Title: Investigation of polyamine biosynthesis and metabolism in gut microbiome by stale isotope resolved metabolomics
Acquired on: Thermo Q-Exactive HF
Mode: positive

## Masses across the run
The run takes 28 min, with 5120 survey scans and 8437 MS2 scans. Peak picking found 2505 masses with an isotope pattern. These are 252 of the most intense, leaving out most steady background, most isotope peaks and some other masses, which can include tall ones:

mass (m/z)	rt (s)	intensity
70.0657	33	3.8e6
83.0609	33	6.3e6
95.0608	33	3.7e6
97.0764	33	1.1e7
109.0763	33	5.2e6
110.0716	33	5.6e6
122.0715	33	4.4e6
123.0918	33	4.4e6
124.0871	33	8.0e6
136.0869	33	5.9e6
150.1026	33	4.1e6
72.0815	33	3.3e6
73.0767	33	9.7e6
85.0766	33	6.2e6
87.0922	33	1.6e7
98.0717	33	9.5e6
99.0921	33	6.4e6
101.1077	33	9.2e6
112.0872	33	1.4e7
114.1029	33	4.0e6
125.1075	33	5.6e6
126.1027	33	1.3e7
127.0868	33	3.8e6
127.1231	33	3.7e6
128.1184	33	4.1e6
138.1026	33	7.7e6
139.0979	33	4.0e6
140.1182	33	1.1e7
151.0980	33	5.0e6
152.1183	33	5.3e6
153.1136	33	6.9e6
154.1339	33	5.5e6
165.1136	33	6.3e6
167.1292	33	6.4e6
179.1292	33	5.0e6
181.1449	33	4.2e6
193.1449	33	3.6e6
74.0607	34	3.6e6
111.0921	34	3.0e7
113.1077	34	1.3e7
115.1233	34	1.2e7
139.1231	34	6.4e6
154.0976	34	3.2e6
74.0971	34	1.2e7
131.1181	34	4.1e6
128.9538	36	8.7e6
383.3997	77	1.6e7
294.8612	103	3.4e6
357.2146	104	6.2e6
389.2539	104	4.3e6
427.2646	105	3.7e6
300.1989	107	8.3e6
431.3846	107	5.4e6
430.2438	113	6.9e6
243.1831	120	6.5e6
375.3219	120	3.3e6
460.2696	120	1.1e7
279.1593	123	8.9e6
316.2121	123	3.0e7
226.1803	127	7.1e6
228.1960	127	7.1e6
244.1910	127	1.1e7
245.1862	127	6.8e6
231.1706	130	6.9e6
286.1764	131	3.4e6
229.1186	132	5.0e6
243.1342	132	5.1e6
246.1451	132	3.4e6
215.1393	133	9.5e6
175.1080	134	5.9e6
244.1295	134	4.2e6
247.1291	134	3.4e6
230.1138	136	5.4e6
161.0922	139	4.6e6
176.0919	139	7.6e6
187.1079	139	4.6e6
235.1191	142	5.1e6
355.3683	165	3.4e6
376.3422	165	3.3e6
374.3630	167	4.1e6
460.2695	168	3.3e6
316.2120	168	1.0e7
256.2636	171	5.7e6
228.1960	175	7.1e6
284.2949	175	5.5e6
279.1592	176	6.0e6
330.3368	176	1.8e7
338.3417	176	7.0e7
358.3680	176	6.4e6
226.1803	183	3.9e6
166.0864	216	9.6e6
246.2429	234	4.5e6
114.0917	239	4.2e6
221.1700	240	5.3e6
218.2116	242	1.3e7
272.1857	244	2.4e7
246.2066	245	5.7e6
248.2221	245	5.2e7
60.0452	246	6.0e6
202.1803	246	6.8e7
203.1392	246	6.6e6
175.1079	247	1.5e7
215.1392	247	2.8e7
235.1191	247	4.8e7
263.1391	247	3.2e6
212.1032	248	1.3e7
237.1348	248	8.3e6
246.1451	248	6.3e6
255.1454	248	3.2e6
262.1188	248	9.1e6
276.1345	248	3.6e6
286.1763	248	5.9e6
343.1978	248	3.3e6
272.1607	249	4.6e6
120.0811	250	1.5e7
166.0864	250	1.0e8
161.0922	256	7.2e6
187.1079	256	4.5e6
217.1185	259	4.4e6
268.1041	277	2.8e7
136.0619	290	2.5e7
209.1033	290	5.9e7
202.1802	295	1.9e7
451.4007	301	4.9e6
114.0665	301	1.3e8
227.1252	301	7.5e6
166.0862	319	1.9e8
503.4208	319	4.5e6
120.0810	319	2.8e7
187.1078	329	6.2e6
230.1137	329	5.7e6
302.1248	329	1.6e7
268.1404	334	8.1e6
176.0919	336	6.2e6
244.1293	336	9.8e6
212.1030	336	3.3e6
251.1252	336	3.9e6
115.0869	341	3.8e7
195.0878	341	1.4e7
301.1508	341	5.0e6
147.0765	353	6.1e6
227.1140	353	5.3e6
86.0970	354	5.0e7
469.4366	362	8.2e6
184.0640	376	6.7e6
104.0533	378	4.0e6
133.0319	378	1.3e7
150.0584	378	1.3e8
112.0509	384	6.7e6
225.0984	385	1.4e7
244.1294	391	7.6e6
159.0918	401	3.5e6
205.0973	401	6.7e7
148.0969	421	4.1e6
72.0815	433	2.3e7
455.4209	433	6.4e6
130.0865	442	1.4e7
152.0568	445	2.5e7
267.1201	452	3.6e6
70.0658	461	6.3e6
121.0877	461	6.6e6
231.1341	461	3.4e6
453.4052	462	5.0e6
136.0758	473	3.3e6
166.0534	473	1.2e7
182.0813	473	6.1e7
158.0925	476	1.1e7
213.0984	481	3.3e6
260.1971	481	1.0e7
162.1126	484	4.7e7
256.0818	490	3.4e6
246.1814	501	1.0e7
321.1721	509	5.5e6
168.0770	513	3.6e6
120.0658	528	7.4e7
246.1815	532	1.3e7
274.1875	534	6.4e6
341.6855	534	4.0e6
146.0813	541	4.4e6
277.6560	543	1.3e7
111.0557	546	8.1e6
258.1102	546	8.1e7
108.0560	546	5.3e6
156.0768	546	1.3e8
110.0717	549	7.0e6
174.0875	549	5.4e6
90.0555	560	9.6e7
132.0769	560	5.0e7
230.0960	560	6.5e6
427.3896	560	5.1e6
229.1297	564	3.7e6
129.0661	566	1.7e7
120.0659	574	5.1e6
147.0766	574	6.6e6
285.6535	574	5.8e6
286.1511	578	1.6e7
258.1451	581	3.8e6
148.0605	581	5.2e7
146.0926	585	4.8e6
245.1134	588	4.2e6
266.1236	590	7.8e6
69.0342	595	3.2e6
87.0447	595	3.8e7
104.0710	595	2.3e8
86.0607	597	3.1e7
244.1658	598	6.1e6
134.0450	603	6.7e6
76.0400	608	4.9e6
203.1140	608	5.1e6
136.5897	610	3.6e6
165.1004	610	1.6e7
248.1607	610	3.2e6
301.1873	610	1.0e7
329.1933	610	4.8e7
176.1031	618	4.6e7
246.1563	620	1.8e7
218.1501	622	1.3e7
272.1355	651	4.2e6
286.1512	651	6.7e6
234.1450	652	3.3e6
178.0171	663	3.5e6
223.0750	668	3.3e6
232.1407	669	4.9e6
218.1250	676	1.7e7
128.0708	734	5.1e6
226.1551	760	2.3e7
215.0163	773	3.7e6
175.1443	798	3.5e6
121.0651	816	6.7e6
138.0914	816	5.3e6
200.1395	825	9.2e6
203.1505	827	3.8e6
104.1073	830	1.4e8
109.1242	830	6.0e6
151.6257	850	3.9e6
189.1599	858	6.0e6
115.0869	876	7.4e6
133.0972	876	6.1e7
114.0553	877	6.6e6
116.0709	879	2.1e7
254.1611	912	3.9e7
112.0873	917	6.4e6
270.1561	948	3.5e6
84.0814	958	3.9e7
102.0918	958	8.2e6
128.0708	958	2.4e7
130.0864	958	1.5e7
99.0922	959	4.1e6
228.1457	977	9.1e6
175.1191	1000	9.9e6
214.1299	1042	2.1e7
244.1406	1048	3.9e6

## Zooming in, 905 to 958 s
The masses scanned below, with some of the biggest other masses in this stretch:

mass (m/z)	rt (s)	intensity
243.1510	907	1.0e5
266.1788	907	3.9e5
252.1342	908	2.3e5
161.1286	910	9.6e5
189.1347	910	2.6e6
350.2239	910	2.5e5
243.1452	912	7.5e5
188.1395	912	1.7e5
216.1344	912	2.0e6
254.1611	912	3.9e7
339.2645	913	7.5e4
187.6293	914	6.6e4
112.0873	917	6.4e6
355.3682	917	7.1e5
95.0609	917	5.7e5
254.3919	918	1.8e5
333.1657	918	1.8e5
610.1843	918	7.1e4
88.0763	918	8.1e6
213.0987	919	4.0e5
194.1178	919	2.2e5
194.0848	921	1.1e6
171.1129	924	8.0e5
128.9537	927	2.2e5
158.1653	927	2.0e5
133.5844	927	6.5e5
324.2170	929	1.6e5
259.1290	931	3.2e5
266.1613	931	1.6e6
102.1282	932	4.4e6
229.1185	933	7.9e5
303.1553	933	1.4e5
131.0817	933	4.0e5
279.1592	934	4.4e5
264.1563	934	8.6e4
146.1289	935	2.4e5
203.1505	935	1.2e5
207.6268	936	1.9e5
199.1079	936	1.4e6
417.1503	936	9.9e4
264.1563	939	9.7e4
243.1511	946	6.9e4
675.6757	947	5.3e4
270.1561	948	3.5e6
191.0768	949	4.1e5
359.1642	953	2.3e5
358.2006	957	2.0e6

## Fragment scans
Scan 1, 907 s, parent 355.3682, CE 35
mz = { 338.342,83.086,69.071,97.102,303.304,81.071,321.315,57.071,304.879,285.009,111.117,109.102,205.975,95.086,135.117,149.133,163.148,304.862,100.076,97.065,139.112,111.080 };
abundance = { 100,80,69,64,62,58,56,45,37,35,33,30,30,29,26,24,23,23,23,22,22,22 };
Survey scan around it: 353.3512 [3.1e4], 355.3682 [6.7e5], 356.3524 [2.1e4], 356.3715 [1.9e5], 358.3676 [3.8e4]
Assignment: Best ion formula, uncertain: C22H47N2O+. (p = 0.86).
Peak assignments:
  57.071 C4H9+
  69.071 C5H9+
  81.071 C6H9+
  83.086 C6H11+
  95.086 C7H11+
  97.065 C6H9O+
  97.102 C7H13+
  100.076 C5H10NO+
  109.102 C8H13+
  111.080 C7H11O+
  111.117 C8H15+
  135.117 C10H15+
  139.112 C9H15O+
  149.133 C11H17+
  163.148 C12H19+

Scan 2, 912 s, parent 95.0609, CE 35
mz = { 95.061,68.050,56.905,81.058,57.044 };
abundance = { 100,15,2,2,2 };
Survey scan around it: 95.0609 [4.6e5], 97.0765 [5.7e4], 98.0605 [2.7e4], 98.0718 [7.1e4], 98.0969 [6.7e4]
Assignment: Best ion formula, uncertain: C5H7N2+. (p = 0.64).
Peak assignments:
  68.050 C4H6N+
  95.061 precursor
Possible structures for C5H6N2 [M+H]+ (probability):
  2-methylpyrazine, Cc1cnccn1: 35%
  not listed: 65%

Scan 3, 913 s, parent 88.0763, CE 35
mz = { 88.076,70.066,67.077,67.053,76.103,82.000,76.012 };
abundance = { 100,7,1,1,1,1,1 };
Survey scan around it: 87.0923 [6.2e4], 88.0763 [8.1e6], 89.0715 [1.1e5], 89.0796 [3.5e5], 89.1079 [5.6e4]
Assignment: Precursor loses H2O to 70.066. Low-mass fragments fit 70.066 C4H8N+. Often a marker: 70.066 (proline immonium); isomers are possible.

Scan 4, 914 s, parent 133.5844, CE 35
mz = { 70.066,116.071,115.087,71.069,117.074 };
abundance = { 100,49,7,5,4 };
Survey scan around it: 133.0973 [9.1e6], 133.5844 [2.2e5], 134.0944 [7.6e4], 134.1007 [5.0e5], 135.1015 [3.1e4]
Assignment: Unassigned. The spectrum may be mixed.

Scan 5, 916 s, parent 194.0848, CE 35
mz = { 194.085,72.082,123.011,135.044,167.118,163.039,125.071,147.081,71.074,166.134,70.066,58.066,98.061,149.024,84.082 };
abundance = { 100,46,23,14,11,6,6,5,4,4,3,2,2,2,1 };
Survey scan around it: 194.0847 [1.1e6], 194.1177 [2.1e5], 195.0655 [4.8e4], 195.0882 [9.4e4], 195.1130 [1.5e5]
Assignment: Best ion formula, uncertain: C7H16NO3S+. (p = 0.77).
Peak assignments:
  58.066 C3H8N+
  70.066 C4H8N+
  72.082 C4H10N+
  98.061 C5H8NO+
  123.011 C3H7O3S+
  194.085 precursor
Possible structures (probability):
  3-[2-hydroxypropyl(methyl)amino]propane-1-sulfonic acid, CC(O)CN(C)CCCS(=O)(=O)O as [M+H-H2O]+: 15%
  C=C[N+](C)(C)CCCS(=O)(=O)O as [M]+ (in silico): 12%
  C[N+](C)(CCO)CCCS(=O)(=O)[O-] as [M+H-H2O]+: 5%
  not listed: 68%

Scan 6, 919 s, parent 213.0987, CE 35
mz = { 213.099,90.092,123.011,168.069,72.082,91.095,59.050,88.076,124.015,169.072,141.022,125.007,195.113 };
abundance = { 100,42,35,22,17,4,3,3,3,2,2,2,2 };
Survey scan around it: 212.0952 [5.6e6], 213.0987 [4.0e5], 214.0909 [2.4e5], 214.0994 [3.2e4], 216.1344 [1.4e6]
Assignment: The ion is C7H18NO4S+. (p = 0.98) Likely class: Organic sulfonic acids and derivatives. The selected precursor is its M+1 isotope peak.

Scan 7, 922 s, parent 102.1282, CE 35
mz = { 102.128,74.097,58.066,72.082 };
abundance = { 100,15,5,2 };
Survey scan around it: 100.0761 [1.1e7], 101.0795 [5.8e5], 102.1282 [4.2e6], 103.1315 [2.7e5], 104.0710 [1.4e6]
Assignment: [M+H]+ of C6H15N; best candidate, uncertain: Triethylamine, CCN(CC)CC. (p = 0.55). Likely class: Organonitrogen compounds.
Peak assignments:
  58.066 C3H8N+
  72.082 C4H10N+
  74.097 C4H12N+
  102.128 precursor
Possible structures for C6H15N [M+H]+ (probability):
  Triethylamine, CCN(CC)CC: 55%
  not listed: 45%

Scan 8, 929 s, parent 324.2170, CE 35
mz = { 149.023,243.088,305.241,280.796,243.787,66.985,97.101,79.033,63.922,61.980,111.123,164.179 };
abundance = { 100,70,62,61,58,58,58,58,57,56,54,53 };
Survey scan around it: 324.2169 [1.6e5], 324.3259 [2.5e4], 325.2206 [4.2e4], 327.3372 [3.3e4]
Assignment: Best ion formula, uncertain: C18H30NO4+. Some main peaks are unassigned, so the spectrum may be mixed.

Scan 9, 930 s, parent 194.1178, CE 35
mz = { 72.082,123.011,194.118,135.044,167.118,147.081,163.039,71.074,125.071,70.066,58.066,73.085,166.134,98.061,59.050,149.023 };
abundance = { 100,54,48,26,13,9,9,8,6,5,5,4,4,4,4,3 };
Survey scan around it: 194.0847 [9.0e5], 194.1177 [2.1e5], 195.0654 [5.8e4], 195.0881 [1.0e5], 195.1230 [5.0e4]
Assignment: The ion is C11H16NO2+. (p = 0.99).
Peak assignments:
  58.066 C3H8N+
  70.066 C4H8N+
  72.082 C4H10N+
  135.044 C8H7O2+
  147.081 C10H11O+
  194.118 precursor
Possible structures for C11H15NO2 [M+H]+ (probability):
  3,4-Methylenedioxy-N-methylamphetamine (MDMA), CNC(C)Cc1ccc2c(c1)OCO2: 27%
  1,3-Benzodioxolylbutanamine, CCC(N)Cc1ccc2c(c1)OCO2: 6%
  not listed: 67%

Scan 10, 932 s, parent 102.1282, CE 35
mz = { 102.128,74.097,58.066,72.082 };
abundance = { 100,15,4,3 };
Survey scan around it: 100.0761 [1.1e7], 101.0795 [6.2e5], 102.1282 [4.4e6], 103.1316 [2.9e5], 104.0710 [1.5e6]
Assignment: [M+H]+ of C6H15N; best candidate, uncertain: Triethylamine, CCN(CC)CC. (p = 0.55). Likely class: Organonitrogen compounds.
Peak assignments:
  58.066 C3H8N+
  72.082 C4H10N+
  74.097 C4H12N+
  102.128 precursor
Possible structures for C6H15N [M+H]+ (probability):
  Triethylamine, CCN(CC)CC: 55%
  not listed: 45%

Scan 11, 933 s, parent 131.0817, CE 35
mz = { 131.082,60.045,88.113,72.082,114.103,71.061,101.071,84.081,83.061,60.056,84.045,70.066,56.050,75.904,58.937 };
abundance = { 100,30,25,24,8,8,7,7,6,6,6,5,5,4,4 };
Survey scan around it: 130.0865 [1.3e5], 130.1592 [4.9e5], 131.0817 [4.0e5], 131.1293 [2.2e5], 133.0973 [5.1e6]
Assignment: The ion is C5H11N2O2+. (p = 0.95).
Peak assignments:
  56.050 C3H6N+
  60.045 C2H6NO+
  70.066 C4H8N+
  71.061 C3H7N2+
  72.082 C4H10N+
  83.061 C4H7N2+
  84.045 C4H6NO+
  101.071 C4H9N2O+
  131.082 precursor

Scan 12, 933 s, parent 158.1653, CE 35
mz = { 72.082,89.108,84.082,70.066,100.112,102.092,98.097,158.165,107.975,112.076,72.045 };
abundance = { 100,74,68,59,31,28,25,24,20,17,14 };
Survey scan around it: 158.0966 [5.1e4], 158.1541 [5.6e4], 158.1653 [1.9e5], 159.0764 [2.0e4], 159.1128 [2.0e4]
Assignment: Ion C8H20N3+, likely [M+H]+ of C8H19N3; structure open. (p = 0.92). Likely class: Organonitrogen compounds.
Peak assignments:
  70.066 C4H8N+
  72.082 C4H10N+
  84.082 C5H10N+
  89.108 C4H13N2+
  98.097 C6H12N+
  100.112 C6H14N+
  158.165 precursor
Possible structures for C8H19N3 [M+H]+ (probability):
  NCC=CCNCCCCN (in silico): 15%
  CNCCCNCC=CCN (in silico): 3%
  not listed: 82%

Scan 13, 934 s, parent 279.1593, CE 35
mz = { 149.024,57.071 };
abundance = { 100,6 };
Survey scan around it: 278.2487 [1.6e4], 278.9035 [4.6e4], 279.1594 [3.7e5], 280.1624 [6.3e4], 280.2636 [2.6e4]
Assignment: Ion C16H23O4+, likely [M+H]+ of C16H22O4; structure open. (p = 0.99). Likely class: Benzene and substituted derivatives.
Peak assignments:
  57.071 C4H9+
  149.024 C8H5O3+

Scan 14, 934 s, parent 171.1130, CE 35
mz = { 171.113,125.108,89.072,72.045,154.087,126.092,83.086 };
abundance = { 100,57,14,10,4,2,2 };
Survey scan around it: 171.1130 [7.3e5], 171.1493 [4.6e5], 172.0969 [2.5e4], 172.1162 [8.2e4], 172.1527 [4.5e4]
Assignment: Ion C8H15N2O2+, likely [M+H]+ of C8H14N2O2; structure open. (p = 0.85). Likely class: Carboxylic acids and derivatives.
Peak assignments:
  72.045 C3H6NO+
  89.072 C3H9N2O+
  125.108 C7H13N2+
  126.092 C7H12NO+
  154.087 C8H12NO2+
  171.113 precursor

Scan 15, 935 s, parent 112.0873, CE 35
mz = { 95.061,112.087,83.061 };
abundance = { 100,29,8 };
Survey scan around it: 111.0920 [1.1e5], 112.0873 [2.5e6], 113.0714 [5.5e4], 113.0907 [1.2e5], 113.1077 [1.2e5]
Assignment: Histamine, NCCc1c[nH]cn1; C5H9N3, [M+H]+. No standard was run. (p = 0.97). Likely class: Organonitrogen compounds.
Peak assignments:
  83.061 C4H7N2+
  95.061 C5H7N2+
  112.087 precursor
Possible structures for C5H9N3 [M+H]+ (probability):
  Histamine, NCCc1c[nH]cn1: 97%
  not listed: 3%

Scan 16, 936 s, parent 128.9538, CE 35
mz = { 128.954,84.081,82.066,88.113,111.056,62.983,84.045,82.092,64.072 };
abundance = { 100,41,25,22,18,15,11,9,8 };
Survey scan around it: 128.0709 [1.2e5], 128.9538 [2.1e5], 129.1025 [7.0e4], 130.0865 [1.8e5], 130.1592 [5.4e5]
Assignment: Not annotated.

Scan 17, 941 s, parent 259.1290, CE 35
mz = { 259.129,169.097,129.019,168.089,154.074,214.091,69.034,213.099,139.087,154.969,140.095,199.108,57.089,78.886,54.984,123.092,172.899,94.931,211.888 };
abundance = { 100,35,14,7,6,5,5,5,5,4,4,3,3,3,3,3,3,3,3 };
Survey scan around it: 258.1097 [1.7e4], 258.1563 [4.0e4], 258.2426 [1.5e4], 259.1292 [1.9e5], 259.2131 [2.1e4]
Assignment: The ion is C11H19N2O5+. (p = 0.95).
Peak assignments:
  69.034 C4H5O+
  123.092 C7H11N2+
  129.019 C5H5O4+
  139.087 C7H11N2O+
  154.074 C7H10N2O2+•
  168.089 C8H12N2O2+•
  169.097 C8H13N2O2+
  199.108 C9H15N2O3+
  259.129 precursor

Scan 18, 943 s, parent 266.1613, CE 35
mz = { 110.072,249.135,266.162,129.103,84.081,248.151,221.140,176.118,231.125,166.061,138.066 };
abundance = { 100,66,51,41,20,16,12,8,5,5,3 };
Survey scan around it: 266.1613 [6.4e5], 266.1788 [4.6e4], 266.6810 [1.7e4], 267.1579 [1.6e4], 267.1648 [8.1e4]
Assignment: Ion C12H20N5O2+, likely [M+H]+ of C12H19N5O2; structure open. (p = 0.76). Likely class: Carboxylic acids and derivatives.
Peak assignments:
  84.081 C5H10N+
  110.072 C5H8N3+
  129.103 C6H13N2O+
  166.061 C7H8N3O2+
  176.118 C10H14N3+
  231.125 C12H15N4O+
  248.151 C12H18N5O+
  249.135 C12H17N4O2+
  266.162 precursor
Possible structures for C12H19N5O2 [M+H]+ (probability):
  NCCCCC1NC(=O)C(Cc2cnc[nH]2)NC1=O (in silico): 15%
  not listed: 85%

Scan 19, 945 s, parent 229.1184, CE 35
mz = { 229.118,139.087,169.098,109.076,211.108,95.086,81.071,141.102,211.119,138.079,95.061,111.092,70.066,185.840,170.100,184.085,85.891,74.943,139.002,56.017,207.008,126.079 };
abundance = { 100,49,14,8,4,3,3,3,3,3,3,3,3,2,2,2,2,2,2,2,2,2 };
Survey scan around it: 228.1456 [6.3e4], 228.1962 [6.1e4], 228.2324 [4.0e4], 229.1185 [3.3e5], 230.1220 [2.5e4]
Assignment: The ion is C10H17N2O4+. (p = 0.99).
Peak assignments:
  70.066 C4H8N+
  81.071 C6H9+
  95.061 C5H7N2+
  95.086 C7H11+
  109.076 C6H9N2+
  111.092 C6H11N2+
  139.087 C7H11N2O+
  141.102 C7H13N2O+
  169.098 C8H13N2O2+
  211.108 C10H15N2O3+
  229.118 precursor

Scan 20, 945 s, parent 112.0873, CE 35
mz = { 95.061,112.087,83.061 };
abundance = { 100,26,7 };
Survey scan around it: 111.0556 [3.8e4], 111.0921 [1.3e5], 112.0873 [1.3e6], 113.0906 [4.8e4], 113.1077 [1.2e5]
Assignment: Histamine, NCCc1c[nH]cn1; C5H9N3, [M+H]+. No standard was run. (p = 0.97). Likely class: Organonitrogen compounds.
Peak assignments:
  83.061 C4H7N2+
  95.061 C5H7N2+
  112.087 precursor
Possible structures for C5H9N3 [M+H]+ (probability):
  Histamine, NCCc1c[nH]cn1: 97%
  not listed: 3%

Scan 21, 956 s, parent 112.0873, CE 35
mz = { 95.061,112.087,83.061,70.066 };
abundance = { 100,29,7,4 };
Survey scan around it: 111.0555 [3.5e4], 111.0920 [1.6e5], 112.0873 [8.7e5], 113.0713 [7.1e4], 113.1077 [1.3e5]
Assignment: The ion is C5H10N3+. (p = 1.00). Likely class: Organonitrogen compounds.
Peak assignments:
  83.061 C4H7N2+
  95.061 C5H7N2+
  112.087 precursor

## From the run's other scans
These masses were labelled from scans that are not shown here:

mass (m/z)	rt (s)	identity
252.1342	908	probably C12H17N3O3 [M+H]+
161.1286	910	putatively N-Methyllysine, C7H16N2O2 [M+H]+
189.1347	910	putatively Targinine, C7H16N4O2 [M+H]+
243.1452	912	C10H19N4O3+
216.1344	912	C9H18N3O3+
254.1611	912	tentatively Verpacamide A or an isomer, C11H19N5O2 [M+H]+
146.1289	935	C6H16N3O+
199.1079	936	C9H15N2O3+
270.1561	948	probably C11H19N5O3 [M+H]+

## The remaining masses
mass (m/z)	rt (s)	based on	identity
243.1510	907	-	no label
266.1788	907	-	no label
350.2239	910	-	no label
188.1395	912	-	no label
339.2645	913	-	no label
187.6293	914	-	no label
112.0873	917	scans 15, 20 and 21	Histamine, C5H9N3 [M+H]+
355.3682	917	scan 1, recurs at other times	tentatively C22H47N2O+ (perhaps background, or a peak's tail)
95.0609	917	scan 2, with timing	probably [M+H-NH3]+ of the molecule that gives 112.0873 (Histamine)
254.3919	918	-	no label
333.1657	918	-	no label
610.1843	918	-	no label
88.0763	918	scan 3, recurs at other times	no label (perhaps background, or a peak's tail)
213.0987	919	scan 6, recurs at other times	perhaps an isotope peak of C7H18NO4S+ (perhaps background, or a peak's tail)
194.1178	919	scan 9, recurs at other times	C11H16NO2+ (perhaps background, or a peak's tail)
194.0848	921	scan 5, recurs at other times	tentatively C7H16NO3S+ (perhaps background, or a peak's tail)
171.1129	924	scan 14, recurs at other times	probably C8H14N2O2 [M+H]+ (perhaps background, or a peak's tail)
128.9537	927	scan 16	no label
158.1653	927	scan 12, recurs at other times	probably C8H19N3 [M+H]+ (perhaps background, or a peak's tail)
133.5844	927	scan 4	no label
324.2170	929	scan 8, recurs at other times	tentatively C18H30NO4+ (the spectrum may be mixed) (perhaps background, or a peak's tail)
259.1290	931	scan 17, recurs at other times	C11H19N2O5+ (perhaps background, or a peak's tail)
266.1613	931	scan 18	probably C12H19N5O2 [M+H]+
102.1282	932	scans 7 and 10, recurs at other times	tentatively Triethylamine, C6H15N [M+H]+, usually a lab contaminant (perhaps background, or a peak's tail)
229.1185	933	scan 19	C10H17N2O4+
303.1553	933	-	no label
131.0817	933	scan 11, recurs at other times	C5H11N2O2+ (perhaps background, or a peak's tail)
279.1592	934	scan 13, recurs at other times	probably C16H22O4 [M+H]+ (perhaps background, or a peak's tail)
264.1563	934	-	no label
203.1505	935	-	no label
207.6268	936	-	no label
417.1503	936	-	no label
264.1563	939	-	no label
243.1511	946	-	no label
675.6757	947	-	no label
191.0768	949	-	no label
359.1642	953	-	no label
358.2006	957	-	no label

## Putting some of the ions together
- At 917 s, 2 masses probably come from one molecule, Histamine (C5H9N3): 112.0873 [M+H]+ and 95.0609 [M+H-NH3]+.